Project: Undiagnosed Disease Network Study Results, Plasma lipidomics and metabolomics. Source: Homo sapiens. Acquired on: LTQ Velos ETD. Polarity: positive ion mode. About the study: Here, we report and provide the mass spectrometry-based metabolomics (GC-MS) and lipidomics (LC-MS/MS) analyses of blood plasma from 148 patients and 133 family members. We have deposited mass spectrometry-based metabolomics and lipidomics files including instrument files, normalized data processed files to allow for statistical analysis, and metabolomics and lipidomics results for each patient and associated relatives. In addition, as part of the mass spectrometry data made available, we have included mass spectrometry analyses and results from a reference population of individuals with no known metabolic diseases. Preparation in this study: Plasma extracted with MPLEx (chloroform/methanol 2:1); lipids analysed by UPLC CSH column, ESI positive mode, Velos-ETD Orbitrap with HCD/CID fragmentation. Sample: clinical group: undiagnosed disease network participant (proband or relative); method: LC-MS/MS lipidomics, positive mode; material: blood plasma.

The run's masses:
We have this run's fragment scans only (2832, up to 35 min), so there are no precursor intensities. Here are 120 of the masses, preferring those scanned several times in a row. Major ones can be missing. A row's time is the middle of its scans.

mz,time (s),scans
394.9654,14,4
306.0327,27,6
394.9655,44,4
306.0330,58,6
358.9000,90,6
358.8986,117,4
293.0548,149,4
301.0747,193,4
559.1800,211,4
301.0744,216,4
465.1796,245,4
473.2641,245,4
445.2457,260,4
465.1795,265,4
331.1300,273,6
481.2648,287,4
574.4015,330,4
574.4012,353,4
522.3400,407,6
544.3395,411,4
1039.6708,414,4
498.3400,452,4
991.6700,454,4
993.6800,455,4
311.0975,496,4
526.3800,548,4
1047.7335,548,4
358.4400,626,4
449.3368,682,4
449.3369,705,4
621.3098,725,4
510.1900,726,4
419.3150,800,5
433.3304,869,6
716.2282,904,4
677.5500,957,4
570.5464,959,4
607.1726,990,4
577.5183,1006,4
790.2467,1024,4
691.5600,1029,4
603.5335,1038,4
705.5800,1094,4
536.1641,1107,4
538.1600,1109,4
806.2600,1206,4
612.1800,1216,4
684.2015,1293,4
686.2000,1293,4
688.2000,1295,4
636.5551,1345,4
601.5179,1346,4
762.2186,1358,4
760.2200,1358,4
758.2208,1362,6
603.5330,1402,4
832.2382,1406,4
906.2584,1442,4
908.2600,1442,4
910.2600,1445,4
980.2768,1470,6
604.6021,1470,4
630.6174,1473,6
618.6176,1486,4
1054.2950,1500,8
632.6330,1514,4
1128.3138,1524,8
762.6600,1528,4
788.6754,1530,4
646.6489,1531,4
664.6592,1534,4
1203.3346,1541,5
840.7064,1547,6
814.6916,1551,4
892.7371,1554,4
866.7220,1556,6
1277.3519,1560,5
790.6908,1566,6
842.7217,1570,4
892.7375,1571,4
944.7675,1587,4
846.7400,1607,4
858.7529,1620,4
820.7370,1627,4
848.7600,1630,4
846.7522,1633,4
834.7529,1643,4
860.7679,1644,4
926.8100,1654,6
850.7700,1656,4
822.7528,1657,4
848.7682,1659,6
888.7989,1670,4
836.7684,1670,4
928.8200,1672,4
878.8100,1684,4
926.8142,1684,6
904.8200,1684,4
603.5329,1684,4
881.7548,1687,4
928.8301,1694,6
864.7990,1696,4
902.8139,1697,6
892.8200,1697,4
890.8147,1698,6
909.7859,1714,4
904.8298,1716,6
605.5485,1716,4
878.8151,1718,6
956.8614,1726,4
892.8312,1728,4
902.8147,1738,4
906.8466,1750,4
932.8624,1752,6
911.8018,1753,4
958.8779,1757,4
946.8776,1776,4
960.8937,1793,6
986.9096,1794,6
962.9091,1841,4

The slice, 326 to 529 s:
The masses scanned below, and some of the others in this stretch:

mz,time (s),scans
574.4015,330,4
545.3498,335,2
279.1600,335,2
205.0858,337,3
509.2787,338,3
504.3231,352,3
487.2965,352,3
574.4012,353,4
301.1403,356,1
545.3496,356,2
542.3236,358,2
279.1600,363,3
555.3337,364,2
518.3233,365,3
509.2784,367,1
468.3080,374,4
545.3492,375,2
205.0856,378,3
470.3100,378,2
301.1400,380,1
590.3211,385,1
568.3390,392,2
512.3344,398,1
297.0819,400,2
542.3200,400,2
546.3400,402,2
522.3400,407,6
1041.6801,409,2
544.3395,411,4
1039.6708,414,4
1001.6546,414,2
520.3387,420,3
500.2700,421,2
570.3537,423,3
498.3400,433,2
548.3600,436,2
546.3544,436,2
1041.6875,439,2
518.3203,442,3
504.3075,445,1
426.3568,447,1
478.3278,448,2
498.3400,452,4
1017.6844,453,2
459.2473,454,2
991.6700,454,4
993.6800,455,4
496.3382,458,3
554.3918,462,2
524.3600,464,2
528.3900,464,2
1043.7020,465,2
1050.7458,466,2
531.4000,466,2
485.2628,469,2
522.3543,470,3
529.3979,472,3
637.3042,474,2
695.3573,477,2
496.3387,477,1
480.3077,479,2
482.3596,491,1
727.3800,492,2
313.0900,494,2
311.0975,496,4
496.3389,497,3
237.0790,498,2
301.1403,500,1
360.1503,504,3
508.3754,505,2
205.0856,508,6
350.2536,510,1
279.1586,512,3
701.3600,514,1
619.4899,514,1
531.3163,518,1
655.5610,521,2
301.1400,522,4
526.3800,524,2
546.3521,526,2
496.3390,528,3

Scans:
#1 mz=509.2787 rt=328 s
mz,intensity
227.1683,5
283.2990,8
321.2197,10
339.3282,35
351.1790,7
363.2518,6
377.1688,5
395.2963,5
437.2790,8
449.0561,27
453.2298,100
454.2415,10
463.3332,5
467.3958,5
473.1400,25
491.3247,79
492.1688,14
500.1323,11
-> Ion formula C29H43NaO4P+; adduct and structure open. Another ion of the same compound would help confirm this.

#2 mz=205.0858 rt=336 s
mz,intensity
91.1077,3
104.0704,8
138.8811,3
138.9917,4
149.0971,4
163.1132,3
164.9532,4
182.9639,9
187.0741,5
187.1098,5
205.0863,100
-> Ion formula probably C12H13O3+. A better scan would help confirm this.

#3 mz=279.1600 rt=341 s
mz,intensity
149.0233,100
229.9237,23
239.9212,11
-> C16H23O4+; most likely C16H22O4 as [M+H]+. No structure assigned. Class: Benzene and substituted derivatives.
Assigned peaks: 149.0233: C8H5O3+

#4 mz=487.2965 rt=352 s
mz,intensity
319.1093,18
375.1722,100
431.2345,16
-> Tentatively CC(C)(C)c1cc2c(c(C(C)(C)C)c1)OP(=O)(O)Oc1c(cc(C(C)(C)C)cc1C(C)(C)C)C2 (C29H43O4P, [M+H]+). Class: Organic phosphoric acids and derivatives.
Possible structures for C29H43O4P [M+H]+ (probability): CC(C)(C)c1cc2c(c(C(C)(C)C)c1)OP(=O)(O)Oc1c(cc(C(C)(C)C)cc1C(C)(C)C)C2: 0.53; CC(C)(C)c1ccc2c(C(C)(C)C)c1Cc1c(C(C)(C)C)ccc(c1C(C)(C)C)OP(=O)(O)O2: 0.04; COP1(=O)Oc2c(cc(C(C)(C)C)cc2C(C)(C)C)-c2cc(C(C)(C)C)cc(C(C)(C)C)c2O1: 0.04; CC(C)(C)c1cc2c(c(C(C)(C)C)c1)Cc1c(cc(C(C)(C)C)cc1C(C)(C)C)OP(=O)(O)O2: 0.04; other: 0.35
Assigned peaks: 319.1093: C17H20O4P+; 375.1722: C21H28O4P+; 431.2345: C25H36O4P+

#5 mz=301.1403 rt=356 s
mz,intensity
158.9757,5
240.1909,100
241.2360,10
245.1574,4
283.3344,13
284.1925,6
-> Ion formula C16H22NaO4+; adduct and structure open. Another ion of the same compound would help confirm this. Some main peaks are unassigned, so the spectrum may be mixed.

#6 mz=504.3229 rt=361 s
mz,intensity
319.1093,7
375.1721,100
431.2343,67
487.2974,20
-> Comes out with scan 4, and together they fit one molecule, C29H43O4P, as [M+H]+ there and [M+NH4]+ here. That would make the ion C29H47NO4P+.
Possible structures for C29H43O4P [M+NH4]+ (probability): CC(C)(C)c1cc2c(c(C(C)(C)C)c1)OP(=O)(O)Oc1c(cc(C(C)(C)C)cc1C(C)(C)C)C2: 0.47; other: 0.53
Assigned peaks: 319.1093: C17H20O4P+; 375.1721: C21H28O4P+; 431.2343: C25H36O4P+; 487.2974: C29H44O4P+

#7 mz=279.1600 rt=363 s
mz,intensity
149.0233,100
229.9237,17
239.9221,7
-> C16H23O4+; most likely C16H22O4 as [M+H]+. No structure assigned. Class: Benzene and substituted derivatives.
Assigned peaks: 149.0233: C8H5O3+

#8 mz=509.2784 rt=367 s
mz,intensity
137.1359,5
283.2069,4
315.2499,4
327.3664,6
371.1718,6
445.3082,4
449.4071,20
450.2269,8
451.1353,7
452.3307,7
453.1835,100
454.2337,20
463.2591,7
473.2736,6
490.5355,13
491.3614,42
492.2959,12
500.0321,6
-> Ion formula C29H43NaO4P+; adduct and structure open. Another ion of the same compound would help confirm this. Some main peaks are unassigned, so the spectrum may be mixed.

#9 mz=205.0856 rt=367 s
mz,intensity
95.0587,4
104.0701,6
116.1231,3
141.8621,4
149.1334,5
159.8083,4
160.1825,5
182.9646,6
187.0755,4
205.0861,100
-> Ion formula probably C12H13O3+. A better scan would help confirm this.

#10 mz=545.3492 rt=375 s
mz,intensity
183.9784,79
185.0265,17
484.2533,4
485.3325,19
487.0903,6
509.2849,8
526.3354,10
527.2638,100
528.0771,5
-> Ion formula probably C31H50N2O4P+. Another ion of the same compound would help confirm this.

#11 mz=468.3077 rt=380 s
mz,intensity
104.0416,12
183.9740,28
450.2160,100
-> Ion formula C22H47NO7P+; adduct and structure open. A better scan would help confirm this. Some main peaks are unassigned, so the spectrum may be mixed.

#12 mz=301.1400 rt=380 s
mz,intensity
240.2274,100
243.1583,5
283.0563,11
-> Ion formula C16H22NaO4+; adduct and structure open. Another ion of the same compound would help confirm this. Some main peaks are unassigned, so the spectrum may be mixed.

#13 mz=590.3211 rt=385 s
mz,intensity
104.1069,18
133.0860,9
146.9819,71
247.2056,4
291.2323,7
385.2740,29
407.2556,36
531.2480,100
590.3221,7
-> Likely the lipid LPC 22:6 (C30H50NO7P, [M+Na]+).
Assigned peaks: 104.1069: C5H14NO+; 146.9819: C2H5NaO4P+; 247.2056: C17H27O+; 291.2323: C19H31O2+; 385.2740: C25H37O3+; 531.2480: C27H41NaO7P+; 590.3221: C30H50NNaO7P+ (precursor)

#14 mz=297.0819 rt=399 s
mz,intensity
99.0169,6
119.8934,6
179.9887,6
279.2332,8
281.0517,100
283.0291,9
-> Tentatively Fluzinamide, CNC(=O)N1CC(Oc2cccc(C(F)(F)F)c2)C1 (C12H13F3N2O2, [M+Na]+).
Possible structures for C12H13F3N2O2 [M+Na]+ (probability): Fluzinamide, CNC(=O)N1CC(Oc2cccc(C(F)(F)F)c2)C1: 0.62; other: 0.38
Assigned peaks: 281.0517: C11H9F3N2NaO2+

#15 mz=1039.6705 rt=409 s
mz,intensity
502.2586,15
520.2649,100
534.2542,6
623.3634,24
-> Ion formula probably C52H101N2O14P2+. A better scan would help confirm this. Some main peaks are unassigned, so the spectrum may be mixed.

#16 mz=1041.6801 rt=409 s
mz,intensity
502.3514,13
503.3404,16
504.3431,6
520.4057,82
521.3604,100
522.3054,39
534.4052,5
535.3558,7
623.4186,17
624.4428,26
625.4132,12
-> Ion formula probably C52H101N2O14P2+. The selected precursor is its M+2 isotope peak.

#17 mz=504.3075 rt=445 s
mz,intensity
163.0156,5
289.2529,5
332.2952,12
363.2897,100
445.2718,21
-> Level 3: LPE 20:3 | C25H46NO7P | [M+H]+. The chain is known only by its carbons and double bonds.
Assigned peaks: 163.0156: C5H8O4P+; 289.2529: C20H33O+; 332.2952: C22H38NO+; 363.2897: C23H39O3+; 445.2718: C23H42O6P+

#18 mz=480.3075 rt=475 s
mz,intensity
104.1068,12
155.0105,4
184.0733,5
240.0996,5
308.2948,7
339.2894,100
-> LPE 18:1, C23H46NO7P, [M+H]+; lysophosphatidylethanolamine by its class-specific fragments.
Assigned peaks: 155.0105: C3H8O5P+; 240.0996: C8H19NO5P+; 308.2948: C20H38NO+; 339.2894: C21H39O3+

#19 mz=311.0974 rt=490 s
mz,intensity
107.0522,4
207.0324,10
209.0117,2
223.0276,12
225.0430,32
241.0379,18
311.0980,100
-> Reads as siloxane background ion.

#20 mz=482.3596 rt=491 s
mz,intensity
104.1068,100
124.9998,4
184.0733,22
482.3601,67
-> Likely the lipid LPC O-16:0 (C24H52NO6P, [M+H]+).
Assigned peaks: 104.1068: C5H14NO+; 124.9998: C2H6O4P+; 184.0733: C5H15NO4P+; 482.3601: C24H53NO6P+ (precursor)

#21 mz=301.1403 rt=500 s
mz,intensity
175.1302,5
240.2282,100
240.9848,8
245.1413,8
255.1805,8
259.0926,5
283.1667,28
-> Ion formula C16H22NaO4+; adduct and structure open. Another ion of the same compound would help confirm this. Some main peaks are unassigned, so the spectrum may be mixed.

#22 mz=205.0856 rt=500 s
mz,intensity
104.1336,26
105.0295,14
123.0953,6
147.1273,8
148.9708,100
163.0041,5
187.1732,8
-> Ion formula probably C12H13O3+. A better scan would help confirm this. Some main peaks are unassigned, so the spectrum may be mixed.

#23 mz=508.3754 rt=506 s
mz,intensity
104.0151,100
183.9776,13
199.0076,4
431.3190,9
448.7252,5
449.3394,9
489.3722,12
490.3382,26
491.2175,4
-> Ion formula probably C26H55NO6P+. A better scan would help confirm this. Some main peaks are unassigned, so the spectrum may be mixed.

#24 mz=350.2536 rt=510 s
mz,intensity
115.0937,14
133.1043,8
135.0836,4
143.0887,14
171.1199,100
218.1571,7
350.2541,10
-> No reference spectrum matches. Formula candidates: C18H40NOS2+, score 0.19.

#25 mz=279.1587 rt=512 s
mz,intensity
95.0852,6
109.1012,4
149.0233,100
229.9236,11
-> C16H23O4+; most likely C16H22O4 as [M+H]+. No structure assigned. Class: Benzene and substituted derivatives.
Assigned peaks: 95.0852: C7H11+; 109.1012: C8H13+; 149.0233: C8H5O3+

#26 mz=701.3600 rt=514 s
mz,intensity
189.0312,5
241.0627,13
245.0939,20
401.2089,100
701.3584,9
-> Ion formula probably C35H59O10P2+.
Assigned peaks: 189.0312: C7H10O4P+; 241.0627: C11H14O4P+; 245.0939: C11H18O4P+; 401.2089: C20H34O6P+; 701.3584: C35H59O10P2+ (precursor)

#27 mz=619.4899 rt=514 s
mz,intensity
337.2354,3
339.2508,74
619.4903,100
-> Ion formula probably C36H68NaO6+.
Assigned peaks: 337.2354: C18H34NaO4+; 339.2508: C18H36NaO4+; 619.4903: C36H68NaO6+ (precursor)

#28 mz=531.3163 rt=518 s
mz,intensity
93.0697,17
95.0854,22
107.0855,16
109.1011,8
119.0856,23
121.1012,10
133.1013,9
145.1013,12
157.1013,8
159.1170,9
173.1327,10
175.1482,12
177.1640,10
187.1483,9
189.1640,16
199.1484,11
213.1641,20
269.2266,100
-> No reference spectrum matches. Formula candidates: C27H47O10+, score 0.74. Top candidate: [M+H]+ of C27H46O10. If C27H47O10+: assigned ions: 269.2266 C20H29+, 213.1641 C16H21+, 199.1484 C15H19+, 189.1640 C14H21+, 187.1483 C14H19+, 177.1640 C13H21+, 175.1482 C13H19+, 173.1327 C13H17+, 159.1170 C12H15+, 157.1013 C12H13+, 145.1013 C11H13+, 133.1013 C10H13+, 121.1012 C9H13+, 119.0856 C9H11+, 109.1011 C8H13+, 107.0855 C8H11+, 95.0854 C7H11+, 93.0697 C7H9+.

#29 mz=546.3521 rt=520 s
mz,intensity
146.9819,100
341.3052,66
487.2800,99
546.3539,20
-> Likely the lipid LPC 18:0 (C26H54NO7P, [M+Na]+).
Assigned peaks: 146.9819: C2H5NaO4P+; 341.3052: C21H41O3+; 487.2800: C23H45NaO7P+; 546.3539: C26H54NNaO7P+ (precursor)

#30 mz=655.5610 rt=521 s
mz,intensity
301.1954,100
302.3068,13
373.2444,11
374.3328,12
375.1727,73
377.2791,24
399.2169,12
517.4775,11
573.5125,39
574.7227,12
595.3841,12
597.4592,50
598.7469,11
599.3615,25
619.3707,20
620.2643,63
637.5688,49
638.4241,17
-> Ion formula probably C38H75N2O6+. A better scan would help confirm this.

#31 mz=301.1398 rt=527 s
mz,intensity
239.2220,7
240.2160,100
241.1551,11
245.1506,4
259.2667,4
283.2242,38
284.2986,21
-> Ion formula C16H22NaO4+; adduct and structure open. Another ion of the same compound would help confirm this. Some main peaks are unassigned, so the spectrum may be mixed.

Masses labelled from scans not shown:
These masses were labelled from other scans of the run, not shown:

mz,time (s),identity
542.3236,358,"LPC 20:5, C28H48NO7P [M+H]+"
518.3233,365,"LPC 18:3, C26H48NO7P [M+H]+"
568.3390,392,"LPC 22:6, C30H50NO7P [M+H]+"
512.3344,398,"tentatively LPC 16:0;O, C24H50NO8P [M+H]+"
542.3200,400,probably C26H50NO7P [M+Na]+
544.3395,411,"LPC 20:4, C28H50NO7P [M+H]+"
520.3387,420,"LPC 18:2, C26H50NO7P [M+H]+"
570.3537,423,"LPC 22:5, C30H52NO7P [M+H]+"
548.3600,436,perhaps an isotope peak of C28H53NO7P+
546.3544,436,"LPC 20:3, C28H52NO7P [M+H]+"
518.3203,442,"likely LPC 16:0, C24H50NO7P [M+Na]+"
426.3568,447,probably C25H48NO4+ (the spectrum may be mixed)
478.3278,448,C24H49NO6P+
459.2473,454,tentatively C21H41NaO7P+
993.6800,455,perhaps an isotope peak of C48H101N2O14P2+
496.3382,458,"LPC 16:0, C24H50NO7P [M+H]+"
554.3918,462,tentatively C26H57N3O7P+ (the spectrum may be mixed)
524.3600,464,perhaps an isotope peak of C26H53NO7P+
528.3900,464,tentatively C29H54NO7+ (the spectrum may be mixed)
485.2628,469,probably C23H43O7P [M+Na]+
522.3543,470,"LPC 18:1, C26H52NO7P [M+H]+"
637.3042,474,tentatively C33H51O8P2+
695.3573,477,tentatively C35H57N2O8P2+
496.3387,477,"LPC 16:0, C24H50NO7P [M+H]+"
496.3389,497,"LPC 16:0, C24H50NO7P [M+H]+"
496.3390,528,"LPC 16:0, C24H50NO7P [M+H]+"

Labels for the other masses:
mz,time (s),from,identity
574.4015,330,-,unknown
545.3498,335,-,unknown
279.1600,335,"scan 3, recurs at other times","probably C16H22O4 [M+H]+ (perhaps background, or a peak's tail)"
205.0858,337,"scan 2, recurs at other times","tentatively C12H13O3+ (perhaps background, or a peak's tail)"
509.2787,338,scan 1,probably C29H43NaO4P+
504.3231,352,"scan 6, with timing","probably [M+NH4]+ of the molecule that gives 487.2965 (C29H43O4P), usually a lab contaminant"
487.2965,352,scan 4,"tentatively CC(C)(C)c1cc2c(c(C(C)(C)C)c1)OP(=O)(O)Oc1c(cc(C(C)(C)C)cc1C(C)(C)C)C2, C29H43O4P [M+H]+, usually a lab contaminant"
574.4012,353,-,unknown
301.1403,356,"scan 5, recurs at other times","probably C16H22NaO4+ (the spectrum may be mixed) (perhaps background, or a peak's tail)"
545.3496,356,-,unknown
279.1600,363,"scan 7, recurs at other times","probably C16H22O4 [M+H]+ (perhaps background, or a peak's tail)"
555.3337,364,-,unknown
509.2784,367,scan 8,probably C29H43NaO4P+ (the spectrum may be mixed)
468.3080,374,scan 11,probably C22H47NO7P+ (the spectrum may be mixed)
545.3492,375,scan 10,tentatively C31H50N2O4P+
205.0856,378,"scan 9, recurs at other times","tentatively C12H13O3+ (perhaps background, or a peak's tail)"
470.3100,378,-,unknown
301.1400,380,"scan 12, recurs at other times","probably C16H22NaO4+ (the spectrum may be mixed) (perhaps background, or a peak's tail)"
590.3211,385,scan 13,"likely LPC 22:6, C30H50NO7P [M+Na]+"
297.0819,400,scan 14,"tentatively Fluzinamide, C12H13F3N2O2 [M+Na]+"
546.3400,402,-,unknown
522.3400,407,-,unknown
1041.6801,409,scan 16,perhaps an isotope peak of C52H101N2O14P2+
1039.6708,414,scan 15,tentatively C52H101N2O14P2+ (the spectrum may be mixed)
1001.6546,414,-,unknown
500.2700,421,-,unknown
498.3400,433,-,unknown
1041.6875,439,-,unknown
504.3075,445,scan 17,"LPE 20:3, C25H46NO7P [M+H]+"
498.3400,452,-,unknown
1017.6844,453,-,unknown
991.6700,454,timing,probably [2M+H]+ of the molecule that gives 496.3382 (LPC 16:0)
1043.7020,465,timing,probably [2M+H]+ of the molecule that gives 522.3543 (LPC 18:1)
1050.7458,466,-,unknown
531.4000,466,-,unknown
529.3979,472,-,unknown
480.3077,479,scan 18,"LPE 18:1, C23H46NO7P [M+H]+"
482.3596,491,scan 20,"likely LPC O-16:0, C24H52NO6P [M+H]+"
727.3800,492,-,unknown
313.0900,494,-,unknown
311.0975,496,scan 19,probably a siloxane background ion
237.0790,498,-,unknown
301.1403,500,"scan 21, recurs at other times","probably C16H22NaO4+ (the spectrum may be mixed) (perhaps background, or a peak's tail)"
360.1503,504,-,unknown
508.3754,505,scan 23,tentatively C26H55NO6P+ (the spectrum may be mixed)
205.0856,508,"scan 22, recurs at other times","tentatively C12H13O3+ (the spectrum may be mixed) (perhaps background, or a peak's tail)"
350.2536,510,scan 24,unknown
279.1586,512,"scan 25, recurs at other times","probably C16H22O4 [M+H]+ (perhaps background, or a peak's tail)"
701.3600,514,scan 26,tentatively C35H59O10P2+
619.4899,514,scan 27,tentatively C36H68NaO6+
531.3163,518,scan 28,unknown
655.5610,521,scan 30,tentatively C38H75N2O6+
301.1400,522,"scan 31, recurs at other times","probably C16H22NaO4+ (the spectrum may be mixed) (perhaps background, or a peak's tail)"
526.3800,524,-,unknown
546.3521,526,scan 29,"likely LPC 18:0, C26H54NO7P [M+Na]+"

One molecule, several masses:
- At 352 s, 2 masses probably come from one molecule, tentatively CC(C)(C)c1cc2c(c(C(C)(C)C)c1)OP(=O)(O)Oc1c(cc(C(C)(C)C)cc1C(C)(C)C)C2 (C29H43O4P), usually a lab contaminant: 487.2965 [M+H]+ and 504.3231 [M+NH4]+.
- At 458 s, 2 masses probably come from one molecule, LPC 16:0 (C24H50NO7P): 496.3382 [M+H]+ and 991.6700 [2M+H]+.
- At 470 s, 2 masses probably come from one molecule, LPC 18:1 (C26H52NO7P): 522.3543 [M+H]+ and 1043.7020 [2M+H]+.